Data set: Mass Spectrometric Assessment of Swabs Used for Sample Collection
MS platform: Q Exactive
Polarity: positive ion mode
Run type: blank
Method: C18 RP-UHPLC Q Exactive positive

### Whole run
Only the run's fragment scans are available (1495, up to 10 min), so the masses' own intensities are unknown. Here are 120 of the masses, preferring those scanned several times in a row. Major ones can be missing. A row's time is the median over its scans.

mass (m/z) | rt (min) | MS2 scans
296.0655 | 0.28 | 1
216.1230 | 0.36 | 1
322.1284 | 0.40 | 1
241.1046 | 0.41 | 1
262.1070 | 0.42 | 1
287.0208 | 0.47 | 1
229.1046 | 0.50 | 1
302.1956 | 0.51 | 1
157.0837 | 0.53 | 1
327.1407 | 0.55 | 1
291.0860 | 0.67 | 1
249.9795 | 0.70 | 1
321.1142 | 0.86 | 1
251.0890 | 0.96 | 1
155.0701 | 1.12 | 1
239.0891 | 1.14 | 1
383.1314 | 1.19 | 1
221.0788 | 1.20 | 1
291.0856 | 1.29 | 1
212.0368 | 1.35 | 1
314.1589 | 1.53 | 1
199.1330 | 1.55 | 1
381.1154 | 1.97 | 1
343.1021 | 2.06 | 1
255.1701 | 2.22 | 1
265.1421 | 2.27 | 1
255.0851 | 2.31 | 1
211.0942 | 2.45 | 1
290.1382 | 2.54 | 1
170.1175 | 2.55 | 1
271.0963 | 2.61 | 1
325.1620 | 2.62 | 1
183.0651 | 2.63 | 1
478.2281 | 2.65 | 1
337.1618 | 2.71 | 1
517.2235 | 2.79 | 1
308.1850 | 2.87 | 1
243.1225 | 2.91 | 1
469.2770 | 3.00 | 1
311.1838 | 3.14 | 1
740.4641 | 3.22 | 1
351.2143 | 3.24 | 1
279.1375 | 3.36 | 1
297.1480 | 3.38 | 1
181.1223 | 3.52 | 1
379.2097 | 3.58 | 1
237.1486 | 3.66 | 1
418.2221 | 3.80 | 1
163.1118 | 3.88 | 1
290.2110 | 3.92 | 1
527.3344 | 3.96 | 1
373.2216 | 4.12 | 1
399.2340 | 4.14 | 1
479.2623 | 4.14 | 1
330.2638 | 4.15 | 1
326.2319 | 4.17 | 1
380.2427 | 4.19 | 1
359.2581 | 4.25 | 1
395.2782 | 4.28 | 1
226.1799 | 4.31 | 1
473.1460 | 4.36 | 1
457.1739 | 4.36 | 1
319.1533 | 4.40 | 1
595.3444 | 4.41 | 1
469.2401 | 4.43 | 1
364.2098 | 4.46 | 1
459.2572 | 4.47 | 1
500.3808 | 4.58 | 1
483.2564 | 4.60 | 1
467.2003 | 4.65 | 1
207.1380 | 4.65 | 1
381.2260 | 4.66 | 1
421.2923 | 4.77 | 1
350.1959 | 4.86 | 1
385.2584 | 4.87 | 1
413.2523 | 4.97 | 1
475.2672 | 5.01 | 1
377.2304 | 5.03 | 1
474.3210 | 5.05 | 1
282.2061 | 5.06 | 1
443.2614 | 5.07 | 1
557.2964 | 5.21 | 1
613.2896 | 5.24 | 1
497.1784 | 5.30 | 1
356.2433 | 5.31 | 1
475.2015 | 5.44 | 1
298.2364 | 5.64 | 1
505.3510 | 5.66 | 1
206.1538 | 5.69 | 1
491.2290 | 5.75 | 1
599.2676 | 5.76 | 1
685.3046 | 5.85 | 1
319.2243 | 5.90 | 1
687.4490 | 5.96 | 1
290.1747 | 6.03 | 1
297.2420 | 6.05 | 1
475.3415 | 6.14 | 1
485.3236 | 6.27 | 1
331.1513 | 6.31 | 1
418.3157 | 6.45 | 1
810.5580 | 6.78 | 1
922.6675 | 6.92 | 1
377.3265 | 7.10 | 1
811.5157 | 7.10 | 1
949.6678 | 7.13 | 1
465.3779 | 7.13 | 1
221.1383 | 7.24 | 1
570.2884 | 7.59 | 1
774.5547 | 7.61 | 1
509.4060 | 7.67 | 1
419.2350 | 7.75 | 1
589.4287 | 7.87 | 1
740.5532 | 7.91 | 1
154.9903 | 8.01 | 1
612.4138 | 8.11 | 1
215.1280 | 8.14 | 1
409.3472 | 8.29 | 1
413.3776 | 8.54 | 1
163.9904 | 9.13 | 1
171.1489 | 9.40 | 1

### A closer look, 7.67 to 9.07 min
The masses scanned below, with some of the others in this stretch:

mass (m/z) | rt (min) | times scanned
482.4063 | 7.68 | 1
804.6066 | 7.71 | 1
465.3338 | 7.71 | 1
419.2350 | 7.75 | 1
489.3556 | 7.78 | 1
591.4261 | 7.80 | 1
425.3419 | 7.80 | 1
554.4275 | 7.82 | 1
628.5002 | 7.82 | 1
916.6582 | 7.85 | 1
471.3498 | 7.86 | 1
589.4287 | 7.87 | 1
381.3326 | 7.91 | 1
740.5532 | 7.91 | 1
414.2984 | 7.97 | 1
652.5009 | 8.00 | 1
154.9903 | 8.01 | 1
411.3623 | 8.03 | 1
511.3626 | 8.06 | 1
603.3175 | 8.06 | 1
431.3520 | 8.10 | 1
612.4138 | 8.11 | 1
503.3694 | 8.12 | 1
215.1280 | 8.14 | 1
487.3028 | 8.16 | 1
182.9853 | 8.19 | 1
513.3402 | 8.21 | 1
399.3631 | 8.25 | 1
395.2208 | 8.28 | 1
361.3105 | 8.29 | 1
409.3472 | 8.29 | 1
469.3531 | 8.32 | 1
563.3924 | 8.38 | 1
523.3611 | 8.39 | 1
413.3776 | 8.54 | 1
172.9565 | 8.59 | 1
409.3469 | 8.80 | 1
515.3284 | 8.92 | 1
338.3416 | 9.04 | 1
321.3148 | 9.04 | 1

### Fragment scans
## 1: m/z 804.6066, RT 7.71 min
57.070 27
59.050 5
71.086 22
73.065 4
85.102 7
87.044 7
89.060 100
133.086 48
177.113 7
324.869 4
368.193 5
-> Likely formula C40H82O14 ([M+NH4]+, ion C40H86NO14+). A better scan would help confirm this. (p = 0.79).
Candidates for C40H82O14 [M+NH4]+, with the chance of each:
- 37% CCCCCCCCCCCCCCOCCOCCOCCOCCOCCOCCOCCOCCOCCOCCOCCOCCOCCO
- 63% not listed
Peak formulas, by exact mass:
- 368.193 = C15H30NO9+
- 177.113 = C8H17O4+
- 133.086 = C6H13O3+
- 89.060 = C4H9O2+
- 87.044 = C4H7O2+
- 85.102 = C6H13+
- 73.065 = C4H9O+
- 71.086 = C5H11+
- 59.050 = C3H7O+
- 57.070 = C4H9+

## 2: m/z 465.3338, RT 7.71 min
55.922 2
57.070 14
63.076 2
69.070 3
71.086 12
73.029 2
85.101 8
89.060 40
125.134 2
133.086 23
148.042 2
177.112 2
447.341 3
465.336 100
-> Likely formula C29H46O3 ([M+Na]+, ion C29H46NaO3+). A better scan would help confirm this. (p = 0.71).
Candidates for C29H46O3 [M+Na]+, with the chance of each:
- 6% Testosterone decanoate, CCCCCCCCCC(=O)OC1CCC2C3CCC4=CC(=O)CCC4(C)C3CCC12C
- 3% CC(=O)Oc1cc(C)c2c(c1)C=CC(C)(CCCC(C)CCCC(C)CCCC(C)C)O2
- 3% Nandrolone undecanoate, CCCCCCCCCCC(=O)OC1CCC2C3CCC4=CC(=O)CCC4C3CCC12C
- 88% not listed
Peak formulas, by exact mass:
- 465.336 = C29H46NaO3+ precursor
- 85.101 = C6H13+
- 73.029 = C3H5O2+
- 71.086 = C5H11+
- 69.070 = C5H9+
- 57.070 = C4H9+

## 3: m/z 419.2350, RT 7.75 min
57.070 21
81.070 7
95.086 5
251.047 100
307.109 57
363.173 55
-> Ion formula C24H36O4P+; adduct and structure open. May be an in-source fragment. (p = 0.99).
Peak formulas, by exact mass:
- 363.173 = C20H28O4P+ (loss of C4H8)
- 307.109 = C16H20O4P+
- 251.047 = C12H12O4P+
- 95.086 = C7H11+
- 81.070 = C6H9+
- 57.070 = C4H9+

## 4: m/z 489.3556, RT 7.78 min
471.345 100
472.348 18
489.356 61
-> Tentative composition C28H50NaO5+. A better scan would help confirm this. (p = 0.72).
Peak formulas, by exact mass:
- 489.356 = C28H50NaO5+ precursor
- 471.345 = C28H48NaO4+ (loss of H2O)

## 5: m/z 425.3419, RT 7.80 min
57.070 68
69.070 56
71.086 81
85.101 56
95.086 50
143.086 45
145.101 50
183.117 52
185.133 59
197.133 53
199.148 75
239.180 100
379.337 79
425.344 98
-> Ion formula C29H45O2+; adduct and structure open. (p = 0.93).
Peak formulas, by exact mass:
- 425.344 = C29H45O2+ precursor
- 379.337 = C28H43+ (loss of CH2O2)
- 239.180 = C18H23+
- 199.148 = C15H19+
- 197.133 = C15H17+
- 185.133 = C14H17+
- 183.117 = C14H15+
- 145.101 = C11H13+
- 143.086 = C11H11+
- 95.086 = C7H11+
- 85.101 = C6H13+
- 71.086 = C5H11+
- 69.070 = C5H9+
- 57.070 = C4H9+

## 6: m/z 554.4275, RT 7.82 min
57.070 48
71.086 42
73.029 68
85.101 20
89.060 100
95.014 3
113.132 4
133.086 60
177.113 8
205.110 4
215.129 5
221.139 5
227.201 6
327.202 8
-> Likely formula C28H56O9 ([M+NH4]+, ion C28H60NO9+). (p = 0.98).
Candidates for C28H56O9 [M+NH4]+, with the chance of each:
- 25% CCCCCCCCCCCCCC(=O)OCCOCCOCCOCCOCCOCCOCCO
- 75% not listed
Peak formulas, by exact mass:
- 327.202 = C14H31O8+
- 227.201 = C14H27O2+
- 221.139 = C10H21O5+
- 177.113 = C8H17O4+
- 133.086 = C6H13O3+
- 113.132 = C8H17+
- 89.060 = C4H9O2+
- 85.101 = C6H13+
- 73.029 = C3H5O2+
- 71.086 = C5H11+
- 57.070 = C4H9+

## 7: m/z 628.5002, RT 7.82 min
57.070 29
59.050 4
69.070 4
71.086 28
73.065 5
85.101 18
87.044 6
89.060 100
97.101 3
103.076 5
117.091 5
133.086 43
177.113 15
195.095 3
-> Likely formula C32H66O10 ([M+NH4]+, ion C32H70NO10+). (p = 0.96).
Candidates for C32H66O10 [M+NH4]+, with the chance of each:
- 50% CCCCCCCCCCCCCCOCCOCCOCCOCCOCCOCCOCCOCCOCCO
- 50% not listed
Peak formulas, by exact mass:
- 177.113 = C8H17O4+
- 133.086 = C6H13O3+
- 117.091 = C6H13O2+
- 103.076 = C5H11O2+
- 89.060 = C4H9O2+
- 87.044 = C4H7O2+
- 85.101 = C6H13+
- 73.065 = C4H9O+
- 71.086 = C5H11+
- 57.070 = C4H9+

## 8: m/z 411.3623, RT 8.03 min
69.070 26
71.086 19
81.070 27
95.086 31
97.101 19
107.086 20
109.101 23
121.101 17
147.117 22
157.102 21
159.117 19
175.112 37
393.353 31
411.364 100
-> Ion formula C29H47O+; adduct and structure open. (p = 1.00).
Peak formulas, by exact mass:
- 411.364 = C29H47O+ precursor
- 393.353 = C29H45+ (loss of H2O)
- 175.112 = C12H15O+
- 159.117 = C12H15+
- 157.102 = C12H13+
- 147.117 = C11H15+
- 121.101 = C9H13+
- 109.101 = C8H13+
- 107.086 = C8H11+
- 97.101 = C7H13+
- 95.086 = C7H11+
- 81.070 = C6H9+
- 71.086 = C5H11+
- 69.070 = C5H9+

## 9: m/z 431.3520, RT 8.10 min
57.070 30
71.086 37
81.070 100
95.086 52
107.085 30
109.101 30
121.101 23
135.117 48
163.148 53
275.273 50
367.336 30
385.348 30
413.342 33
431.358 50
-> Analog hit: Ursolic acid | CC1CCC2(C(=O)O)CCC3(C)C(=CCC4C5(C)CCC(O)C(C)(C)C5CCC43C)C2C1C | [M+H]+ | delta -26.0157 | -C2H2. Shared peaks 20, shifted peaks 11. Ion C28H47O3+, neutral C28H46O3. The link is tentative.
Peak formulas, by exact mass:
- 413.342 = C28H45O2+ (loss of H2O)
- 385.348 = C27H45O+ (loss of CH2O2)
- 367.336 = C27H43+ (loss of CH2O2 + H2O)
- 163.148 = C12H19+
- 135.117 = C10H15+
- 121.101 = C9H13+
- 109.101 = C8H13+
- 107.085 = C8H11+
- 95.086 = C7H11+
- 81.070 = C6H9+
- 71.086 = C5H11+
- 57.070 = C4H9+

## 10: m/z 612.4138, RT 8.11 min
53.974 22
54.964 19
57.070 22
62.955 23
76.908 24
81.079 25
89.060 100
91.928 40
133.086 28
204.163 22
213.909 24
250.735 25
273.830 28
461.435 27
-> Small ions: 89.060 C4H9O2+, 57.070 C4H9+. Often a marker: 89.060 (polyethylene glycol unit); isomers are possible.

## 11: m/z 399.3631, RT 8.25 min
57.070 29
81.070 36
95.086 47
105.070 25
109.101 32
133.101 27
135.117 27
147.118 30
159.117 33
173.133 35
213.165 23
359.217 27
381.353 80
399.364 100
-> Tentative composition C28H47O+. (p = 0.89).
Candidates for C28H46O [M+H]+, with the chance of each:
- 14% ergosta-5,7-dien-3betabeta-ol, CC(C)C(C)CCC(C)C1CCC2C3=CC=C4CC(O)CCC4(C)C3CCC21C
- 10% CC(CCCC(C)(C)C)C1CCC2C3=CC=C4CC(O)CCC4(C)C3CCC21C
- 3% C=C1C=C2CC(O)CCC2(C)C2CCC3(C)C(C(C)CCCC(C)C)CCC3C12
- 73% not listed
Peak formulas, by exact mass:
- 399.364 = C28H47O+ precursor
- 381.353 = C28H45+ (loss of H2O)
- 213.165 = C16H21+
- 173.133 = C13H17+
- 159.117 = C12H15+
- 147.118 = C11H15+
- 135.117 = C10H15+
- 133.101 = C10H13+
- 109.101 = C8H13+
- 105.070 = C8H9+
- 95.086 = C7H11+
- 81.070 = C6H9+
- 57.070 = C4H9+

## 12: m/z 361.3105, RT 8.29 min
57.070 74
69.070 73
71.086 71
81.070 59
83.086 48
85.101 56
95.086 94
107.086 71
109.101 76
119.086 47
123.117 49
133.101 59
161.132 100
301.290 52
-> Tentative composition C24H41O2+. (p = 0.77).
Peak formulas, by exact mass:
- 301.290 = C22H37+ (loss of C2H4O2)
- 161.132 = C12H17+
- 133.101 = C10H13+
- 123.117 = C9H15+
- 119.086 = C9H11+
- 109.101 = C8H13+
- 107.086 = C8H11+
- 95.086 = C7H11+
- 85.101 = C6H13+
- 83.086 = C6H11+
- 81.070 = C6H9+
- 71.086 = C5H11+
- 69.070 = C5H9+
- 57.070 = C4H9+

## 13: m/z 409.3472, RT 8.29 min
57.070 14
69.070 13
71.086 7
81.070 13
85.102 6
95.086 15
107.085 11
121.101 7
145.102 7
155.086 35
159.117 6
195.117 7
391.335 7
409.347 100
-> Tentative composition C29H45O+. (p = 0.77).
Peak formulas, by exact mass:
- 409.347 = C29H45O+ precursor
- 391.335 = C29H43+ (loss of H2O)
- 195.117 = C15H15+
- 159.117 = C12H15+
- 155.086 = C12H11+
- 145.102 = C11H13+
- 121.101 = C9H13+
- 107.085 = C8H11+
- 95.086 = C7H11+
- 85.102 = C6H13+
- 81.070 = C6H9+
- 71.086 = C5H11+
- 69.070 = C5H9+
- 57.070 = C4H9+

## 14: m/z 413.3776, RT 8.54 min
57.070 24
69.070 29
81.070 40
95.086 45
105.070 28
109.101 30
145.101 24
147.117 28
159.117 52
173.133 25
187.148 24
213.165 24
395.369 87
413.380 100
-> Level 4: C29H49O+.
Peak formulas, by exact mass:
- 413.380 = C29H49O+ precursor
- 395.369 = C29H47+ (loss of H2O)
- 213.165 = C16H21+
- 187.148 = C14H19+
- 173.133 = C13H17+
- 159.117 = C12H15+
- 147.117 = C11H15+
- 145.101 = C11H13+
- 109.101 = C8H13+
- 105.070 = C8H9+
- 95.086 = C7H11+
- 81.070 = C6H9+
- 69.070 = C5H9+
- 57.070 = C4H9+

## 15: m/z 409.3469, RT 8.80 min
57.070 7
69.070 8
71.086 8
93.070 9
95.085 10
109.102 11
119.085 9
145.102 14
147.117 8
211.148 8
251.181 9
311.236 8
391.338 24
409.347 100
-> Ion formula C29H45O+; adduct and structure open. (p = 0.96).
Peak formulas, by exact mass:
- 409.347 = C29H45O+ precursor
- 391.338 = C29H43+ (loss of H2O)
- 311.236 = C22H31O+ (loss of C7H14)
- 251.181 = C19H23+
- 211.148 = C16H19+
- 147.117 = C11H15+
- 145.102 = C11H13+
- 119.085 = C9H11+
- 109.102 = C8H13+
- 95.085 = C7H11+
- 93.070 = C7H9+
- 71.086 = C5H11+
- 69.070 = C5H9+
- 57.070 = C4H9+

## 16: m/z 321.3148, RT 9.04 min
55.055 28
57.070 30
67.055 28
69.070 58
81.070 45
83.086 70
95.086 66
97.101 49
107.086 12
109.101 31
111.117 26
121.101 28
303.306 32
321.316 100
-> Ion formula C22H41O+; adduct and structure open. (p = 1.00).
Peak formulas, by exact mass:
- 321.316 = C22H41O+ precursor
- 303.306 = C22H39+ (loss of H2O)
- 121.101 = C9H13+
- 111.117 = C8H15+
- 109.101 = C8H13+
- 107.086 = C8H11+
- 97.101 = C7H13+
- 95.086 = C7H11+
- 83.086 = C6H11+
- 81.070 = C6H9+
- 69.070 = C5H9+
- 67.055 = C5H7+
- 57.070 = C4H9+
- 55.055 = C4H7+

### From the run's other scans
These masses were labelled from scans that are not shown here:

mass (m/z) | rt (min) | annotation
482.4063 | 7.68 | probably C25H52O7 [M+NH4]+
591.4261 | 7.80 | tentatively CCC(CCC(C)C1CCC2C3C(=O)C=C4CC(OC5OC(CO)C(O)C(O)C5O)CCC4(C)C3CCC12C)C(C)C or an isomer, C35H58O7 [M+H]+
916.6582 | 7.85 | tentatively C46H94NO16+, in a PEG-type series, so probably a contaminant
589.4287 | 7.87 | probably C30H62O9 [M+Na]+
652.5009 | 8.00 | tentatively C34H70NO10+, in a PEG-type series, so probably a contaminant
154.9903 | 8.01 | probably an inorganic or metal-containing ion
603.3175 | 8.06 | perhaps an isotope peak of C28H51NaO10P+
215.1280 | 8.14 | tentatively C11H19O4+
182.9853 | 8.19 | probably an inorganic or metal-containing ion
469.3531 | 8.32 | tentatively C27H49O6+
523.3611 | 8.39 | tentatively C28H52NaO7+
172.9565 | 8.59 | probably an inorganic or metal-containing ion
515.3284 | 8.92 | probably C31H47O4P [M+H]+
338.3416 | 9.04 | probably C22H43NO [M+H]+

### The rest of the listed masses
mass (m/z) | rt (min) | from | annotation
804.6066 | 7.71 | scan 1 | probably C40H82O14 [M+NH4]+
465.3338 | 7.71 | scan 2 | probably C29H46O3 [M+Na]+
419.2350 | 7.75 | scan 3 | C24H36O4P+
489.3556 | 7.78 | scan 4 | tentatively C28H50NaO5+
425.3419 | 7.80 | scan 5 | C29H45O2+
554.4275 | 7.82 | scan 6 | probably C28H56O9 [M+NH4]+
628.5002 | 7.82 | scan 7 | probably C32H66O10 [M+NH4]+
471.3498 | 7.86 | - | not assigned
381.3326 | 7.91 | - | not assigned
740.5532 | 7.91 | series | probably an ethoxylated polymer, in a series with steps of C2H4O
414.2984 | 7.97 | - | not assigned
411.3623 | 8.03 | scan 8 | C29H47O+
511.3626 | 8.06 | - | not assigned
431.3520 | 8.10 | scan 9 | probably C28H46O3 [M+H]+
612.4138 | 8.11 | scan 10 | not assigned
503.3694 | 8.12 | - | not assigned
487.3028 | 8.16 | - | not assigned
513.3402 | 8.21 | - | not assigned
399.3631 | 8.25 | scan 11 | tentatively C28H47O+
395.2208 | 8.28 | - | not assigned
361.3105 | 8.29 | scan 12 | tentatively C24H41O2+
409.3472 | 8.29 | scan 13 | tentatively C29H45O+
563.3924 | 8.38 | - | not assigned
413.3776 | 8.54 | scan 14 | C29H49O+
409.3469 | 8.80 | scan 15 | C29H45O+
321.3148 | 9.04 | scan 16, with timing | probably [M+H-NH3]+ of the molecule that gives 338.3416 (C22H43NO)

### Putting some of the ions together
- At 9.04 min, 2 masses probably come from one molecule, C22H43NO: 338.3416 [M+H]+ and 321.3148 [M+H-NH3]+.